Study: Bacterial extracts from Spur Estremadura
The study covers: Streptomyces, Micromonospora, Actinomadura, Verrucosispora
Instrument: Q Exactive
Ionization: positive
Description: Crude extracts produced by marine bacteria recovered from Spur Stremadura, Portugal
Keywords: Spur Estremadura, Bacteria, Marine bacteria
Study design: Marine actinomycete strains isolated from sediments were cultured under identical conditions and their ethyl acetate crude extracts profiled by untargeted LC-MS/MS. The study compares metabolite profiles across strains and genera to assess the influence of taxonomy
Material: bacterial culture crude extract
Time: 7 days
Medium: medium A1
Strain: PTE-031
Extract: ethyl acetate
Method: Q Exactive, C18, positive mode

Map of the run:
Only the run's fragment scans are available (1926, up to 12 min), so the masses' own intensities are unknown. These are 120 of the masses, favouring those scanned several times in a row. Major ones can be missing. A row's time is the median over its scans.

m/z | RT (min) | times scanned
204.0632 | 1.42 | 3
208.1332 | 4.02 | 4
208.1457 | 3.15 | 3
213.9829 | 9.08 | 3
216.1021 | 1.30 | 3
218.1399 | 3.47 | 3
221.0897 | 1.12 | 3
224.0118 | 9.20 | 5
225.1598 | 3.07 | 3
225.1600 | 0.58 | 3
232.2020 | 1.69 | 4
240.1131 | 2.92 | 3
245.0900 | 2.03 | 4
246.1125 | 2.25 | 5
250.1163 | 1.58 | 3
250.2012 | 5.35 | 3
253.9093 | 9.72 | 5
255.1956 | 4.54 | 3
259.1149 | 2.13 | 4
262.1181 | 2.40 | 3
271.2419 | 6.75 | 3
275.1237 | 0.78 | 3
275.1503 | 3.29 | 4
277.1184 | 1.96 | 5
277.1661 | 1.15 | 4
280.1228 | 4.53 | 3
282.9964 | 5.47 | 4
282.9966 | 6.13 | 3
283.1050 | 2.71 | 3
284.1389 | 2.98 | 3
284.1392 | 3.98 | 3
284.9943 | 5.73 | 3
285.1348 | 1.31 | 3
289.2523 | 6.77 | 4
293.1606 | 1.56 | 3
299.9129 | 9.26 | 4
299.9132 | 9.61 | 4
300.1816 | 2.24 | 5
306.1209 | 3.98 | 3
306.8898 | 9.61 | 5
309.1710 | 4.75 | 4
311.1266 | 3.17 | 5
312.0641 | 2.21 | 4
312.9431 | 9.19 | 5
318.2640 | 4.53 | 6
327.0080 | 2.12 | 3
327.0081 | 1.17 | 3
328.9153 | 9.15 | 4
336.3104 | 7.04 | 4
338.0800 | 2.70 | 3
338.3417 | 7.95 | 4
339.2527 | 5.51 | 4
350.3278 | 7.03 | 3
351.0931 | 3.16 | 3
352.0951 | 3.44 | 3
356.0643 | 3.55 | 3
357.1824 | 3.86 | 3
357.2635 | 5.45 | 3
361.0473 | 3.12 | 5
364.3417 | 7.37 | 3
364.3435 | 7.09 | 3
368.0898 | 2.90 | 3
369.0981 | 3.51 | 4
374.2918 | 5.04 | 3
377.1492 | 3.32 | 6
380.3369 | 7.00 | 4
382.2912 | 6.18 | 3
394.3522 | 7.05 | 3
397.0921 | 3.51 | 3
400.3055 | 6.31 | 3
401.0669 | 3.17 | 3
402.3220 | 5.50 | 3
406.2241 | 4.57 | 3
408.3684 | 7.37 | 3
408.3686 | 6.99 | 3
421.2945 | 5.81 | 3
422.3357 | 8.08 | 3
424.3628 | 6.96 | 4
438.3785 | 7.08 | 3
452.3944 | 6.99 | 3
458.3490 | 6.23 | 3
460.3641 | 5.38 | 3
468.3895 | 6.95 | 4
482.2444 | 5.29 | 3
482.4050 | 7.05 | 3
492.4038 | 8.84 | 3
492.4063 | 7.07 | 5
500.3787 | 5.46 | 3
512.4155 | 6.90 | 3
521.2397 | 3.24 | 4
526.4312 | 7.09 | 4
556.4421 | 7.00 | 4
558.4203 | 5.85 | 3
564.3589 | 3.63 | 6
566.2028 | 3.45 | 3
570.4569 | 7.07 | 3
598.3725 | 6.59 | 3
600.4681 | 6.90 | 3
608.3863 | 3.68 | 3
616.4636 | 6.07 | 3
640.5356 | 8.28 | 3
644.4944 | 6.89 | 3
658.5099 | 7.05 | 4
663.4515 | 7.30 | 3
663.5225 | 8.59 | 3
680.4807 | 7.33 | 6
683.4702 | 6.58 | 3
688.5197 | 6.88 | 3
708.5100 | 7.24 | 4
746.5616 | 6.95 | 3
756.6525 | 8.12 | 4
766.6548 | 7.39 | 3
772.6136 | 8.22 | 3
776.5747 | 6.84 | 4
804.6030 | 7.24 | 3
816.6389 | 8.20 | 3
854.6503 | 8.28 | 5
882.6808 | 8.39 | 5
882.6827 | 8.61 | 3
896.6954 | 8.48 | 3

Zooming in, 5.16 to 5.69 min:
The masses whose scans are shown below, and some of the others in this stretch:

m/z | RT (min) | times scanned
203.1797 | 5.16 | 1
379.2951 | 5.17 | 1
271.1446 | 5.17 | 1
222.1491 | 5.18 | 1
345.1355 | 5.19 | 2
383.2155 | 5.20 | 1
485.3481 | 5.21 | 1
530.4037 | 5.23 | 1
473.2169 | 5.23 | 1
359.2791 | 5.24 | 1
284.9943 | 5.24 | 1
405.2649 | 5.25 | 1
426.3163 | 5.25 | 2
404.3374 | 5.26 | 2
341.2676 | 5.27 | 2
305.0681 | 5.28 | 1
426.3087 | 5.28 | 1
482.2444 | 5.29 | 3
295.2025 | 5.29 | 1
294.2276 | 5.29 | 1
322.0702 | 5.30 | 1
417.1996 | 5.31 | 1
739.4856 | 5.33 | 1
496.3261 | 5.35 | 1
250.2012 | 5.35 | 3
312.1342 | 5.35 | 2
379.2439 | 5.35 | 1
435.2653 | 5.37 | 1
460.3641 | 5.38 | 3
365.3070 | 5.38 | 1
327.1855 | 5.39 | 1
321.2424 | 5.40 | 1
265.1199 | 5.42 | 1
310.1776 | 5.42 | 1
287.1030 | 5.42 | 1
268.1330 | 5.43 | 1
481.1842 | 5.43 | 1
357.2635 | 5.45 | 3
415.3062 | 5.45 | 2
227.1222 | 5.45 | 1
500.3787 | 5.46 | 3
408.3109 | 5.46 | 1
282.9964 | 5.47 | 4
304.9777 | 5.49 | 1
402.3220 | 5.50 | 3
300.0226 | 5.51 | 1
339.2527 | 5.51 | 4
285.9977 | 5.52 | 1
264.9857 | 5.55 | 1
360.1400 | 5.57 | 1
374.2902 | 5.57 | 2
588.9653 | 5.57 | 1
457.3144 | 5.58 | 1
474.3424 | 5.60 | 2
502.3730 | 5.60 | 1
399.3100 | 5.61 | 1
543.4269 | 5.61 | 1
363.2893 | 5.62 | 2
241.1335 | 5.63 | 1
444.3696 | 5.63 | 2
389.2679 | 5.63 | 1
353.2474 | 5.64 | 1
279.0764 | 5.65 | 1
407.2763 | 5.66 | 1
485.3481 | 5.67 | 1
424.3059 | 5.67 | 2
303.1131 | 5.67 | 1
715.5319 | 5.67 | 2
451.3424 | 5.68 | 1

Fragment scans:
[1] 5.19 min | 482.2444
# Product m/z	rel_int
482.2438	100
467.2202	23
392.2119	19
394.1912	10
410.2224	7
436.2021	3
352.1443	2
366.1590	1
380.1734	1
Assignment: Tentative composition C30H32N3O3+. Confidence 0.53.
Annotated peaks:
- m/z 352.1443 C23H18N3O+ (loss of C7H14O2)
- m/z 366.1590 C24H20N3O+ (loss of C6H12O2)
- m/z 380.1734 C25H22N3O+ (loss of C5H10O2)
- m/z 392.2119 C27H26N3+ (loss of C3H6O3)
- m/z 394.1912 C26H24N3O+ (loss of C4H8O2)
- m/z 410.2224 C27H28N3O+ (loss of C3H4O2)
- m/z 436.2021 C28H26N3O2+ (loss of C2H6O)
- m/z 467.2202 C29H29N3O3+•
- m/z 482.2438 precursor

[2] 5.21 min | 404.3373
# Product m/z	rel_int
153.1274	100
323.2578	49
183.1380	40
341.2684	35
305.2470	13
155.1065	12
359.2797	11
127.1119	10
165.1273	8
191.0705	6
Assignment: Tentative composition C22H46NO5+. Confidence 0.63.
Annotated peaks:
- m/z 127.1119 C8H15O+
- m/z 153.1274 C10H17O+
- m/z 155.1065 C9H15O2+
- m/z 165.1273 C11H17O+
- m/z 183.1380 C11H19O2+
- m/z 305.2470 C20H33O2+
- m/z 323.2578 C20H35O3+
- m/z 341.2684 C20H37O4+
- m/z 359.2797 C20H39O5+ (loss of C2H7N)

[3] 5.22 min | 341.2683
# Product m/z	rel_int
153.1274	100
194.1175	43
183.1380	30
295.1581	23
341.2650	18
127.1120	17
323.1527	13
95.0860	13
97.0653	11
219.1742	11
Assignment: Tentative composition C20H37O4+. Confidence 0.83.
Annotated peaks:
- m/z 95.0860 C7H11+
- m/z 97.0653 C6H9O+
- m/z 127.1120 C8H15O+
- m/z 153.1274 C10H17O+ (loss of C10H20O3)
- m/z 183.1380 C11H19O2+ (loss of C9H18O2)
- m/z 341.2650 precursor

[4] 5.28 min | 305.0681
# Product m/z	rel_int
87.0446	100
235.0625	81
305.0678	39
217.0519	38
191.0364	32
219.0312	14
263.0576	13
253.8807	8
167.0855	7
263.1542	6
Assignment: Likely iron adduct ion: FeC11H21O6+. Confidence 0.60.

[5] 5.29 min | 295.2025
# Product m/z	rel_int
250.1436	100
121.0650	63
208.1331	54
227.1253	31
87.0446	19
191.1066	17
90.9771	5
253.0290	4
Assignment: Tentative composition C16H27N2O3+. Confidence 0.79.
Annotated peaks:
- m/z 87.0446 C4H7O2+
- m/z 121.0650 C8H9O+ (loss of C8H18N2O2)
- m/z 191.1066 C12H15O2+ (loss of C4H12N2O)
- m/z 208.1331 C12H18NO2+ (loss of C4H9NO)
- m/z 250.1436 C14H20NO3+ (loss of C2H7N)

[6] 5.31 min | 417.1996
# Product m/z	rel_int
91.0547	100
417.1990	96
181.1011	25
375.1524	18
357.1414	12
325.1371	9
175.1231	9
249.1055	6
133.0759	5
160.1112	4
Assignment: Likely formula C26H28N2OS ([M+H]+, ion C26H29N2OS+). Confidence 0.80.
Structure candidates for C26H28N2OS [M+H]+, most likely first:
- CCSc1nc2c(c(=O)n1Cc1ccccc1)C1(CCCCC1)Cc1ccccc1-2, p=0.15
- C=CCSc1nc2c(c(=O)n1Cc1ccccc1)C(CC)(CC)Cc1ccccc1-2, p=0.04
- CCCn1c(SCc2ccccc2)nc2c(c1=O)C1(CCCC1)Cc1ccccc1-2, p=0.03
- other, p=0.78
Annotated peaks:
- m/z 91.0547 C7H7+
- m/z 133.0759 C8H9N2+
- m/z 160.1112 C11H14N+
- m/z 175.1231 C11H15N2+
- m/z 181.1011 C14H13+
- m/z 249.1055 C13H17N2OS+ (loss of C13H12)
- m/z 325.1371 C19H21N2OS+ (loss of C7H8)
- m/z 357.1414 C23H21N2S+ (loss of C3H8O)
- m/z 375.1524 C23H23N2OS+ (loss of C3H6)
- m/z 417.1990 precursor

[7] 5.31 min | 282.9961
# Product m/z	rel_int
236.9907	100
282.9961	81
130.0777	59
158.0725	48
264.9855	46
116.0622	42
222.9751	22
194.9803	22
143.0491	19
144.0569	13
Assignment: Likely formula C12H11BrO3 ([M+H]+, ion C12H12BrO3+). Confidence 0.99.
Annotated peaks:
- m/z 116.0622 C9H8+•
- m/z 130.0777 C10H10+•
- m/z 143.0491 C10H7O+ (loss of C2H5BrO2)
- m/z 144.0569 C10H8O+•
- m/z 158.0725 C11H10O+•
- m/z 194.9803 C9H8Br+ (loss of C3H4O3)
- m/z 222.9751 C10H8BrO+ (loss of C2H4O2)
- m/z 236.9907 C11H10BrO+ (loss of CH2O2)
- m/z 264.9855 C12H10BrO2+ (loss of H2O)
- m/z 282.9961 precursor

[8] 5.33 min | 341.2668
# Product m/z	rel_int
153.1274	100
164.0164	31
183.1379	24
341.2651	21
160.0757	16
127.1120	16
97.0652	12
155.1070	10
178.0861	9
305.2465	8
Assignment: Tentative composition C20H37O4+. A better scan would help confirm this. Confidence 0.68.
Annotated peaks:
- m/z 97.0652 C6H9O+
- m/z 127.1120 C8H15O+
- m/z 153.1274 C10H17O+ (loss of C10H20O3)
- m/z 155.1070 C9H15O2+ (loss of C11H22O2)
- m/z 183.1379 C11H19O2+ (loss of C9H18O2)
- m/z 305.2465 C20H33O2+ (loss of 2 H2O)
- m/z 341.2651 precursor

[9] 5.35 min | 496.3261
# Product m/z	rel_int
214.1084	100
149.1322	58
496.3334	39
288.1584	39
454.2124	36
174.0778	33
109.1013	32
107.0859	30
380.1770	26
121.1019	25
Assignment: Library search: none. Candidate ion formulas, none certain: C27H46NO7+ 0.36. Fragments with one fitting formula: 149.1322 C11H17+, 121.1019 C9H13+, 109.1013 C8H13+, 107.0859 C8H11+.

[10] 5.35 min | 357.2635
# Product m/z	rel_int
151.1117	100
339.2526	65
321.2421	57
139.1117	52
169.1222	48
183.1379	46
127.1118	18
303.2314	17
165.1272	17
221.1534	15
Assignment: Composition C20H37O5+; not identified further. Confidence 0.98.
Annotated peaks:
- m/z 127.1118 C8H15O+
- m/z 139.1117 C9H15O+
- m/z 151.1117 C10H15O+
- m/z 165.1272 C11H17O+ (loss of C9H20O4)
- m/z 169.1222 C10H17O2+ (loss of C10H20O3)
- m/z 183.1379 C11H19O2+ (loss of C9H18O3)
- m/z 303.2314 C20H31O2+ (loss of 3 H2O)
- m/z 321.2421 C20H33O3+ (loss of 2 H2O)
- m/z 339.2526 C20H35O4+ (loss of H2O)

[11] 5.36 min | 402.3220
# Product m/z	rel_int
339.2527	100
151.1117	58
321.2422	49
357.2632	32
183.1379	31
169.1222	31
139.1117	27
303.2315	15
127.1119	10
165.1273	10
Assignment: Composition C22H44NO5+; not identified further. Confidence 0.98.
Annotated peaks:
- m/z 127.1119 C8H15O+
- m/z 139.1117 C9H15O+
- m/z 151.1117 C10H15O+
- m/z 165.1273 C11H17O+
- m/z 169.1222 C10H17O2+
- m/z 183.1379 C11H19O2+
- m/z 303.2315 C20H31O2+
- m/z 321.2422 C20H33O3+
- m/z 339.2527 C20H35O4+
- m/z 357.2632 C20H37O5+ (loss of C2H7N)

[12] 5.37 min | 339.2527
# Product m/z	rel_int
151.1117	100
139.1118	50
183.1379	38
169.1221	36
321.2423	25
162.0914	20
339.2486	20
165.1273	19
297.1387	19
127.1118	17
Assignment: Composition C20H35O4+; not identified further. Confidence 1.00.
Annotated peaks:
- m/z 127.1118 C8H15O+
- m/z 139.1118 C9H15O+
- m/z 151.1117 C10H15O+ (loss of C10H20O3)
- m/z 165.1273 C11H17O+ (loss of C9H18O3)
- m/z 169.1221 C10H17O2+ (loss of C10H18O2)
- m/z 183.1379 C11H19O2+ (loss of C9H16O2)
- m/z 321.2423 C20H33O3+ (loss of H2O)

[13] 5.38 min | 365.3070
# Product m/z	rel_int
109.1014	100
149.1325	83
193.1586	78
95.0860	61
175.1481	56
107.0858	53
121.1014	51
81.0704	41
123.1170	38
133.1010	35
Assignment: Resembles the [M+H]+ spectrum of FA 20:2 (m/z 309.2788); the precursor differs by +C3H4O. (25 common, 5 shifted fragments) That gives C23H40O3 ([M+H]+). The formula is firmer than the structure.
Annotated peaks:
- m/z 81.0704 C6H9+
- m/z 95.0860 C7H11+
- m/z 107.0858 C8H11+
- m/z 109.1014 C8H13+
- m/z 121.1014 C9H13+
- m/z 123.1170 C9H15+
- m/z 133.1010 C10H13+
- m/z 149.1325 C11H17+
- m/z 175.1481 C13H19+ (loss of C10H22O3)
- m/z 193.1586 C13H21O+ (loss of C10H20O2)

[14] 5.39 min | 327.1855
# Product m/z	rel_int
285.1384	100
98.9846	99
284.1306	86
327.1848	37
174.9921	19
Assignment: Tentative composition C23H23N2+. Confidence 0.60.
Annotated peaks:
- m/z 284.1306 C20H16N2+•
- m/z 285.1384 C20H17N2+ (loss of C3H6)
- m/z 327.1848 precursor

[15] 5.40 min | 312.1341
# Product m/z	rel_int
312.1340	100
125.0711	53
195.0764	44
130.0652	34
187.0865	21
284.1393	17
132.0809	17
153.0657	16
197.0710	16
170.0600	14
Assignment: Composition C17H18N3O3+; not identified further. Confidence 1.00.
Annotated peaks:
- m/z 125.0711 C6H9N2O+ (loss of C11H9NO2)
- m/z 130.0652 C9H8N+ (loss of C8H10N2O3)
- m/z 132.0809 C9H10N+ (loss of C8H8N2O3)
- m/z 153.0657 C7H9N2O2+ (loss of C10H9NO)
- m/z 170.0600 C11H8NO+ (loss of C6H10N2O2)
- m/z 187.0865 C11H11N2O+ (loss of C6H7NO2)
- m/z 195.0764 C9H11N2O3+ (loss of C8H7N)
- m/z 197.0710 C12H9N2O+ (loss of C5H9NO2)
- m/z 284.1393 C16H18N3O2+ (loss of CO)
- m/z 312.1340 precursor

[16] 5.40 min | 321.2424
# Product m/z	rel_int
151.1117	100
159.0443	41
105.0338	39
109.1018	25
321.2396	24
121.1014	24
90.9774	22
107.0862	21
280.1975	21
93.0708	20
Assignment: Composition C20H33O3+; not identified further. Confidence 1.00.
Annotated peaks:
- m/z 93.0708 C7H9+
- m/z 105.0338 C7H5O+
- m/z 107.0862 C8H11+
- m/z 109.1018 C8H13+
- m/z 121.1014 C9H13+
- m/z 151.1117 C10H15O+ (loss of C10H18O2)
- m/z 321.2396 precursor

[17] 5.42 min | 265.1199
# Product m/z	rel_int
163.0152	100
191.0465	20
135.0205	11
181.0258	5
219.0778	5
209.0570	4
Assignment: Likely formula C11H21O5P ([M+H]+, ion C11H22O5P+). Confidence 0.94. Class: Organic phosphonic acids and derivatives.
Annotated peaks:
- m/z 135.0205 C4H8O3P+ (loss of C7H14O2)
- m/z 163.0152 C5H8O4P+ (loss of C6H14O)
- m/z 181.0258 C5H10O5P+ (loss of C6H12)
- m/z 191.0465 C7H12O4P+ (loss of C4H10O)
- m/z 209.0570 C7H14O5P+ (loss of C4H8)
- m/z 219.0778 C9H16O4P+ (loss of C2H6O)

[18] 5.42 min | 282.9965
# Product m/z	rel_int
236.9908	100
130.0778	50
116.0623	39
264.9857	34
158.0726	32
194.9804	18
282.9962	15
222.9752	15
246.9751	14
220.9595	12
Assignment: Likely formula C12H11BrO3 ([M+H]+, ion C12H12BrO3+). Confidence 0.99.
Annotated peaks:
- m/z 116.0623 C9H8+•
- m/z 130.0778 C10H10+•
- m/z 158.0726 C11H10O+•
- m/z 194.9804 C9H8Br+ (loss of C3H4O3)
- m/z 220.9595 C10H6BrO+ (loss of C2H6O2)
- m/z 222.9752 C10H8BrO+ (loss of C2H4O2)
- m/z 236.9908 C11H10BrO+ (loss of CH2O2)
- m/z 246.9751 C12H8BrO+ (loss of 2 H2O)
- m/z 264.9857 C12H10BrO2+ (loss of H2O)
- m/z 282.9962 precursor

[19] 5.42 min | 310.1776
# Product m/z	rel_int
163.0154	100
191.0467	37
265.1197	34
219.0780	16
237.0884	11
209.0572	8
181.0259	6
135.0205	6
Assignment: Likely metal adduct ion. Confidence 0.58.

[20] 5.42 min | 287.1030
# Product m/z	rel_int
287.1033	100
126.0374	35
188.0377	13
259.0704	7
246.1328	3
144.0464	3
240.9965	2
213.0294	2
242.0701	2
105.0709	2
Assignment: Comes out with scan 17, and the two masses fit one molecule, C11H21O5P, as [M+H]+ there and [M+Na]+ here. So this ion is probably C11H21NaO5P+.

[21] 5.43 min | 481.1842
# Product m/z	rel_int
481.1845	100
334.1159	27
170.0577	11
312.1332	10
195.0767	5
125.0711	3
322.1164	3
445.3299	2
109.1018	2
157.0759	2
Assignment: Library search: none. No formula scored well. Fragments with one fitting formula: 157.0759 C10H9N2+, 109.1018 C8H13+.

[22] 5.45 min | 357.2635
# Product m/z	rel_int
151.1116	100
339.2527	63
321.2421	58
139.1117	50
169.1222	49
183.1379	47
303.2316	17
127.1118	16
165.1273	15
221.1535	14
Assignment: Composition C20H37O5+; not identified further. Confidence 0.98.
Annotated peaks:
- m/z 127.1118 C8H15O+
- m/z 139.1117 C9H15O+
- m/z 151.1116 C10H15O+
- m/z 165.1273 C11H17O+ (loss of C9H20O4)
- m/z 169.1222 C10H17O2+ (loss of C10H20O3)
- m/z 183.1379 C11H19O2+ (loss of C9H18O3)
- m/z 303.2316 C20H31O2+ (loss of 3 H2O)
- m/z 321.2421 C20H33O3+ (loss of 2 H2O)
- m/z 339.2527 C20H35O4+ (loss of H2O)

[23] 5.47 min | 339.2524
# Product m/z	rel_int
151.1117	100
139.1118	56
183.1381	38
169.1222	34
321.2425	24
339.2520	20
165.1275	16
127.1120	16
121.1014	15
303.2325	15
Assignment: Composition C20H35O4+; not identified further. Confidence 1.00.
Annotated peaks:
- m/z 121.1014 C9H13+
- m/z 127.1120 C8H15O+
- m/z 139.1118 C9H15O+
- m/z 151.1117 C10H15O+ (loss of C10H20O3)
- m/z 165.1275 C11H17O+ (loss of C9H18O3)
- m/z 169.1222 C10H17O2+ (loss of C10H18O2)
- m/z 183.1381 C11H19O2+ (loss of C9H16O2)
- m/z 303.2325 C20H31O2+ (loss of 2 H2O)
- m/z 321.2425 C20H33O3+ (loss of H2O)
- m/z 339.2520 precursor

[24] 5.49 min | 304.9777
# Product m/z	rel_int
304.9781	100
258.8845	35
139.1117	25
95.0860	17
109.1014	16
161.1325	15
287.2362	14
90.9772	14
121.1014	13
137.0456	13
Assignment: Elutes with scan 7, and together they fit one molecule, C12H11BrO3, as [M+H]+ there and [M+Na]+ here. That would make the ion C12H11BrNaO3+.

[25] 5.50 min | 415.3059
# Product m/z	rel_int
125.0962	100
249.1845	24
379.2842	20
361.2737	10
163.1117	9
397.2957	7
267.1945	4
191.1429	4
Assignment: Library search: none. Candidate ion formulas, none certain: C24H39N4O2+ 0.50. Mass differences fit 2 H2O to 379.2842, 3 H2O to 361.2737.

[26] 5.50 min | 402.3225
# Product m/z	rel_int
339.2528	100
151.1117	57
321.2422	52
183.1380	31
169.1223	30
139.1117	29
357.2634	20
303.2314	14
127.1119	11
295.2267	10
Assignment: Composition C22H44NO5+; not identified further. Confidence 0.98.
Annotated peaks:
- m/z 127.1119 C8H15O+
- m/z 139.1117 C9H15O+
- m/z 151.1117 C10H15O+
- m/z 169.1223 C10H17O2+
- m/z 183.1380 C11H19O2+
- m/z 303.2314 C20H31O2+
- m/z 321.2422 C20H33O3+
- m/z 339.2528 C20H35O4+
- m/z 357.2634 C20H37O5+ (loss of C2H7N)

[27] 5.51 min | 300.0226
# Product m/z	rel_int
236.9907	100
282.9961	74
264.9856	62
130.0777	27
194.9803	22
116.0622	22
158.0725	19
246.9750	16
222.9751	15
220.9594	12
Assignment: Comes out with scan 7, and together they fit one molecule, C12H11BrO3, as [M+H]+ there and [M+NH4]+ here. That would make the ion C12H15BrNO3+.
Structure candidates for C12H11BrO3 [M+NH4]+, most likely first:
- CC(=O)C1(c2ccc(Br)cc2)CCC(=O)O1 (in silico), p=0.06
- CC(=O)C1CC(=O)OC1c1ccc(Br)cc1 (in silico), p=0.05
- CC(=O)C1(c2ccc(Br)cc2)CCOC1=O (in silico), p=0.03
- other, p=0.86
Annotated peaks:
- m/z 116.0622 C9H8+•
- m/z 130.0777 C10H10+•
- m/z 158.0725 C11H10O+•
- m/z 194.9803 C9H8Br+ (loss of C3H7NO3)
- m/z 220.9594 C10H6BrO+
- m/z 222.9751 C10H8BrO+ (loss of C2H7NO2)
- m/z 236.9907 C11H10BrO+ (loss of CH5NO2)
- m/z 246.9750 C12H8BrO+ (loss of 2 H2O + NH3)
- m/z 264.9856 C12H10BrO2+ (loss of H2O + NH3)
- m/z 282.9961 C12H12BrO3+ (loss of NH3)

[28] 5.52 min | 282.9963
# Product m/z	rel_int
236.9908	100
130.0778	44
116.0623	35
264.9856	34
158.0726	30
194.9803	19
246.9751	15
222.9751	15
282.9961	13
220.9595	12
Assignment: Likely formula C12H11BrO3 ([M+H]+, ion C12H12BrO3+). Confidence 0.99.
Annotated peaks:
- m/z 116.0623 C9H8+•
- m/z 130.0778 C10H10+•
- m/z 158.0726 C11H10O+•
- m/z 194.9803 C9H8Br+ (loss of C3H4O3)
- m/z 220.9595 C10H6BrO+ (loss of C2H6O2)
- m/z 222.9751 C10H8BrO+ (loss of C2H4O2)
- m/z 236.9908 C11H10BrO+ (loss of CH2O2)
- m/z 246.9751 C12H8BrO+ (loss of 2 H2O)
- m/z 264.9856 C12H10BrO2+ (loss of H2O)
- m/z 282.9961 precursor

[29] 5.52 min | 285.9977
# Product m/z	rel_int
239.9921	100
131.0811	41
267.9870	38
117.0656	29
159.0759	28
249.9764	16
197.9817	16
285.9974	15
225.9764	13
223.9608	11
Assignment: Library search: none. No formula scored well. Mass differences fit H2O to 267.9870, 2 H2O to 249.9764, CH2O2 to 239.9921, C2H4O2 to 225.9764.

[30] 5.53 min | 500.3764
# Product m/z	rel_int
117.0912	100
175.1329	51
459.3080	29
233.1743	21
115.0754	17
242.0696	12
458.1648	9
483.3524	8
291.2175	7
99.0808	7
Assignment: [M+NH4]+ of C24H50O9, probably PPG (8), CC(O)COC(C)COC(C)COC(C)COC(C)COC(C)COC(C)COC(C)CO. Confidence 0.73. Class: Organooxygen compounds.
Structure candidates for C24H50O9 [M+NH4]+, most likely first:
- PPG (8), CC(O)COC(C)COC(C)COC(C)COC(C)COC(C)COC(C)COC(C)CO, p=0.73
- OCCCOCCCOCCCOCCCOCCCOCCCOCCCOCCCO, p=0.05
- CC(O)COC(C)COC(C)COC(C)COCC(C)OCC(C)OCC(C)OCC(C)O, p=0.04
- other, p=0.18
Annotated peaks:
- m/z 99.0808 C6H11O+
- m/z 115.0754 C6H11O2+
- m/z 117.0912 C6H13O2+
- m/z 175.1329 C9H19O3+
- m/z 233.1743 C12H25O4+
- m/z 483.3524 C24H51O9+ (loss of NH3)

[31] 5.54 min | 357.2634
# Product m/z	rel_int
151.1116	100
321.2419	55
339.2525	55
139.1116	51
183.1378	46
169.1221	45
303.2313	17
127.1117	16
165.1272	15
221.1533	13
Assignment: Composition C20H37O5+; not identified further. Confidence 0.98.
Annotated peaks:
- m/z 127.1117 C8H15O+
- m/z 139.1116 C9H15O+
- m/z 151.1116 C10H15O+
- m/z 165.1272 C11H17O+ (loss of C9H20O4)
- m/z 169.1221 C10H17O2+ (loss of C10H20O3)
- m/z 183.1378 C11H19O2+ (loss of C9H18O3)
- m/z 303.2313 C20H31O2+ (loss of 3 H2O)
- m/z 321.2419 C20H33O3+ (loss of 2 H2O)
- m/z 339.2525 C20H35O4+ (loss of H2O)

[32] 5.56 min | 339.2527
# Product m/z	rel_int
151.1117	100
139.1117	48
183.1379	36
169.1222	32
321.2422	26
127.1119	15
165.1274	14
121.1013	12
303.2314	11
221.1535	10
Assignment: Composition C20H35O4+; not identified further. Confidence 1.00.
Annotated peaks:
- m/z 121.1013 C9H13+
- m/z 127.1119 C8H15O+
- m/z 139.1117 C9H15O+
- m/z 151.1117 C10H15O+ (loss of C10H20O3)
- m/z 165.1274 C11H17O+ (loss of C9H18O3)
- m/z 169.1222 C10H17O2+ (loss of C10H18O2)
- m/z 183.1379 C11H19O2+ (loss of C9H16O2)
- m/z 221.1535 C14H21O2+ (loss of C6H14O2)
- m/z 303.2314 C20H31O2+ (loss of 2 H2O)
- m/z 321.2422 C20H33O3+ (loss of H2O)

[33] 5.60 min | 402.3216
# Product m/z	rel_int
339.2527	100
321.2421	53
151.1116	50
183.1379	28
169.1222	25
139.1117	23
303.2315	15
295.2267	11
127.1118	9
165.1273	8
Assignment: Composition C22H44NO5+; not identified further. Confidence 0.98.
Annotated peaks:
- m/z 127.1118 C8H15O+
- m/z 139.1117 C9H15O+
- m/z 151.1116 C10H15O+
- m/z 165.1273 C11H17O+
- m/z 169.1222 C10H17O2+
- m/z 183.1379 C11H19O2+
- m/z 303.2315 C20H31O2+
- m/z 321.2421 C20H33O3+
- m/z 339.2527 C20H35O4+

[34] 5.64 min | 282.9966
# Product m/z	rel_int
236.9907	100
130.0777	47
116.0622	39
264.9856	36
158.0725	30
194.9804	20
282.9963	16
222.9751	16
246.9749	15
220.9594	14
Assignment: Likely formula C12H11BrO3 ([M+H]+, ion C12H12BrO3+). Confidence 0.99.
Annotated peaks:
- m/z 116.0622 C9H8+•
- m/z 130.0777 C10H10+•
- m/z 158.0725 C11H10O+•
- m/z 194.9804 C9H8Br+ (loss of C3H4O3)
- m/z 220.9594 C10H6BrO+ (loss of C2H6O2)
- m/z 222.9751 C10H8BrO+ (loss of C2H4O2)
- m/z 236.9907 C11H10BrO+ (loss of CH2O2)
- m/z 246.9749 C12H8BrO+ (loss of 2 H2O)
- m/z 264.9856 C12H10BrO2+ (loss of H2O)
- m/z 282.9963 precursor

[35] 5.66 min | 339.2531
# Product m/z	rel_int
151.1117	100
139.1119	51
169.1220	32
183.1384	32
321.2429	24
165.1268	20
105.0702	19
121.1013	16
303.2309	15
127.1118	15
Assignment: Composition C20H35O4+; not identified further. Confidence 1.00.
Annotated peaks:
- m/z 105.0702 C8H9+
- m/z 121.1013 C9H13+
- m/z 127.1118 C8H15O+
- m/z 139.1119 C9H15O+
- m/z 151.1117 C10H15O+ (loss of C10H20O3)
- m/z 165.1268 C11H17O+ (loss of C9H18O3)
- m/z 169.1220 C10H17O2+ (loss of C10H18O2)
- m/z 183.1384 C11H19O2+ (loss of C9H16O2)
- m/z 303.2309 C20H31O2+ (loss of 2 H2O)
- m/z 321.2429 C20H33O3+ (loss of H2O)

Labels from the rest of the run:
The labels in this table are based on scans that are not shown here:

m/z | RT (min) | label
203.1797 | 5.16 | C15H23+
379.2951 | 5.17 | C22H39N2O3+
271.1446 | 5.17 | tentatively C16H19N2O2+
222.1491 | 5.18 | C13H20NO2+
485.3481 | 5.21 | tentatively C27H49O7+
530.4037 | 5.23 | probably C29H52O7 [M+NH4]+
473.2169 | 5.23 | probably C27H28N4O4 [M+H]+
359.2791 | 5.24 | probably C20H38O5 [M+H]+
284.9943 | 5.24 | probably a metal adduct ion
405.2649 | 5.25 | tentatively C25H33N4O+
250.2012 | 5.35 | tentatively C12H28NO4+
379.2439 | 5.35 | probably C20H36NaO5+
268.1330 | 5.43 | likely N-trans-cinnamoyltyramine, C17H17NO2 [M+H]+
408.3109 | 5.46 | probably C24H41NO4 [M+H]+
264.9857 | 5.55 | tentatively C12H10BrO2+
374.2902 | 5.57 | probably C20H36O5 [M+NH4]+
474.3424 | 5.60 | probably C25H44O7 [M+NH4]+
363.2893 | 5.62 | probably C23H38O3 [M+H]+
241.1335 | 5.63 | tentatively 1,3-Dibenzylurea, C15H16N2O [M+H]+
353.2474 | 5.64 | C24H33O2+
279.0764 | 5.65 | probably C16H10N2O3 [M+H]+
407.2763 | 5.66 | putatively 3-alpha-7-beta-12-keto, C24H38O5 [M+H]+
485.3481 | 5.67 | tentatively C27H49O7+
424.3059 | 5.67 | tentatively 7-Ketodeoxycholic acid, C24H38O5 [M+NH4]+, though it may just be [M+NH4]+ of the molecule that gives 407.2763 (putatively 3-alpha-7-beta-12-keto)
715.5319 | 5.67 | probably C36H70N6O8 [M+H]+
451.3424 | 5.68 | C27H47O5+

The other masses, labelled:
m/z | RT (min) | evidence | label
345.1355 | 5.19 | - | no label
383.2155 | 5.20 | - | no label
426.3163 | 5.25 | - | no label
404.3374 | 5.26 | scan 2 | tentatively C22H46NO5+
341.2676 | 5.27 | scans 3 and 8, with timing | probably [M+H-H2O]+ of the molecule that gives 359.2791 (C20H38O5)
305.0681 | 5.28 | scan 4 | probably an iron adduct ion
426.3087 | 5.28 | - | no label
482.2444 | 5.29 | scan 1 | tentatively C30H32N3O3+
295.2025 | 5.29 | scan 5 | tentatively C16H27N2O3+
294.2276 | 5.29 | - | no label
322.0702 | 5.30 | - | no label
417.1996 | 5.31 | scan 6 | probably C26H28N2OS [M+H]+
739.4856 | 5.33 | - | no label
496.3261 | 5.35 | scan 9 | no label
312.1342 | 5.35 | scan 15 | C17H18N3O3+
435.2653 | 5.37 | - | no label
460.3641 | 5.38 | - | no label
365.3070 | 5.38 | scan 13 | probably C23H40O3 [M+H]+
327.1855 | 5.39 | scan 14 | tentatively C23H23N2+
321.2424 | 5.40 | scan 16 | C20H33O3+
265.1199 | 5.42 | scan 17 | probably C11H21O5P [M+H]+
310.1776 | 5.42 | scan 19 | probably a metal adduct ion
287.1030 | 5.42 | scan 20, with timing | probably [M+Na]+ of the molecule that gives 265.1199 (C11H21O5P)
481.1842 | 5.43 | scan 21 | no label
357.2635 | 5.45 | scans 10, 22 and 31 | C20H37O5+
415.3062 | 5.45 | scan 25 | no label
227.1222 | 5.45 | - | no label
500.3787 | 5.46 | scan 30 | likely PPG (8), C24H50O9 [M+NH4]+, usually a lab contaminant
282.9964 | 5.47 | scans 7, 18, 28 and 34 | probably C12H11BrO3 [M+H]+
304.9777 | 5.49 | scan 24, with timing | probably [M+Na]+ of the molecule that gives 282.9964 (C12H11BrO3)
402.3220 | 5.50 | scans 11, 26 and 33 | C22H44NO5+
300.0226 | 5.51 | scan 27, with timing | probably [M+NH4]+ of the molecule that gives 282.9964 (C12H11BrO3)
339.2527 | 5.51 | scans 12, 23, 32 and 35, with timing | probably [M+H-H2O]+ of the molecule that gives 374.2902 (C20H36O5)
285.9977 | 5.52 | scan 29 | no label
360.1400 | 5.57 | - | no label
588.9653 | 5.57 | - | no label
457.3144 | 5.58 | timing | probably [M+H]+ of the molecule that gives 474.3424 (C25H44O7)
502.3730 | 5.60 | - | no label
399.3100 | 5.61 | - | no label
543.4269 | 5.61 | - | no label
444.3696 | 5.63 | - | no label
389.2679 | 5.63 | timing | probably [M+H-H2O]+ of the molecule that gives 407.2763 (putatively 3-alpha-7-beta-12-keto)
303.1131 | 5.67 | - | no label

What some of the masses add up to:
- At 5.24 min, 2 masses probably come from one molecule, C20H38O5: 359.2791 [M+H]+ and 341.2676 [M+H-H2O]+.
- At 5.42 min, 2 masses probably come from one molecule, C11H21O5P: 265.1199 [M+H]+ and 287.1030 [M+Na]+.
- At 5.47 min, 3 masses probably come from one molecule, C12H11BrO3: 282.9964 [M+H]+, 304.9777 [M+Na]+ and 300.0226 [M+NH4]+.
- At 5.57 min, 2 masses probably come from one molecule, C20H36O5: 374.2902 [M+NH4]+ and 339.2527 [M+H-H2O]+.
- At 5.60 min, 2 masses probably come from one molecule, C25H44O7: 474.3424 [M+NH4]+ and 457.3144 [M+H]+.
- At 5.66 min, 2 masses probably come from one molecule, putatively 3-alpha-7-beta-12-keto (C24H38O5): 407.2763 [M+H]+ and 389.2679 [M+H-H2O]+.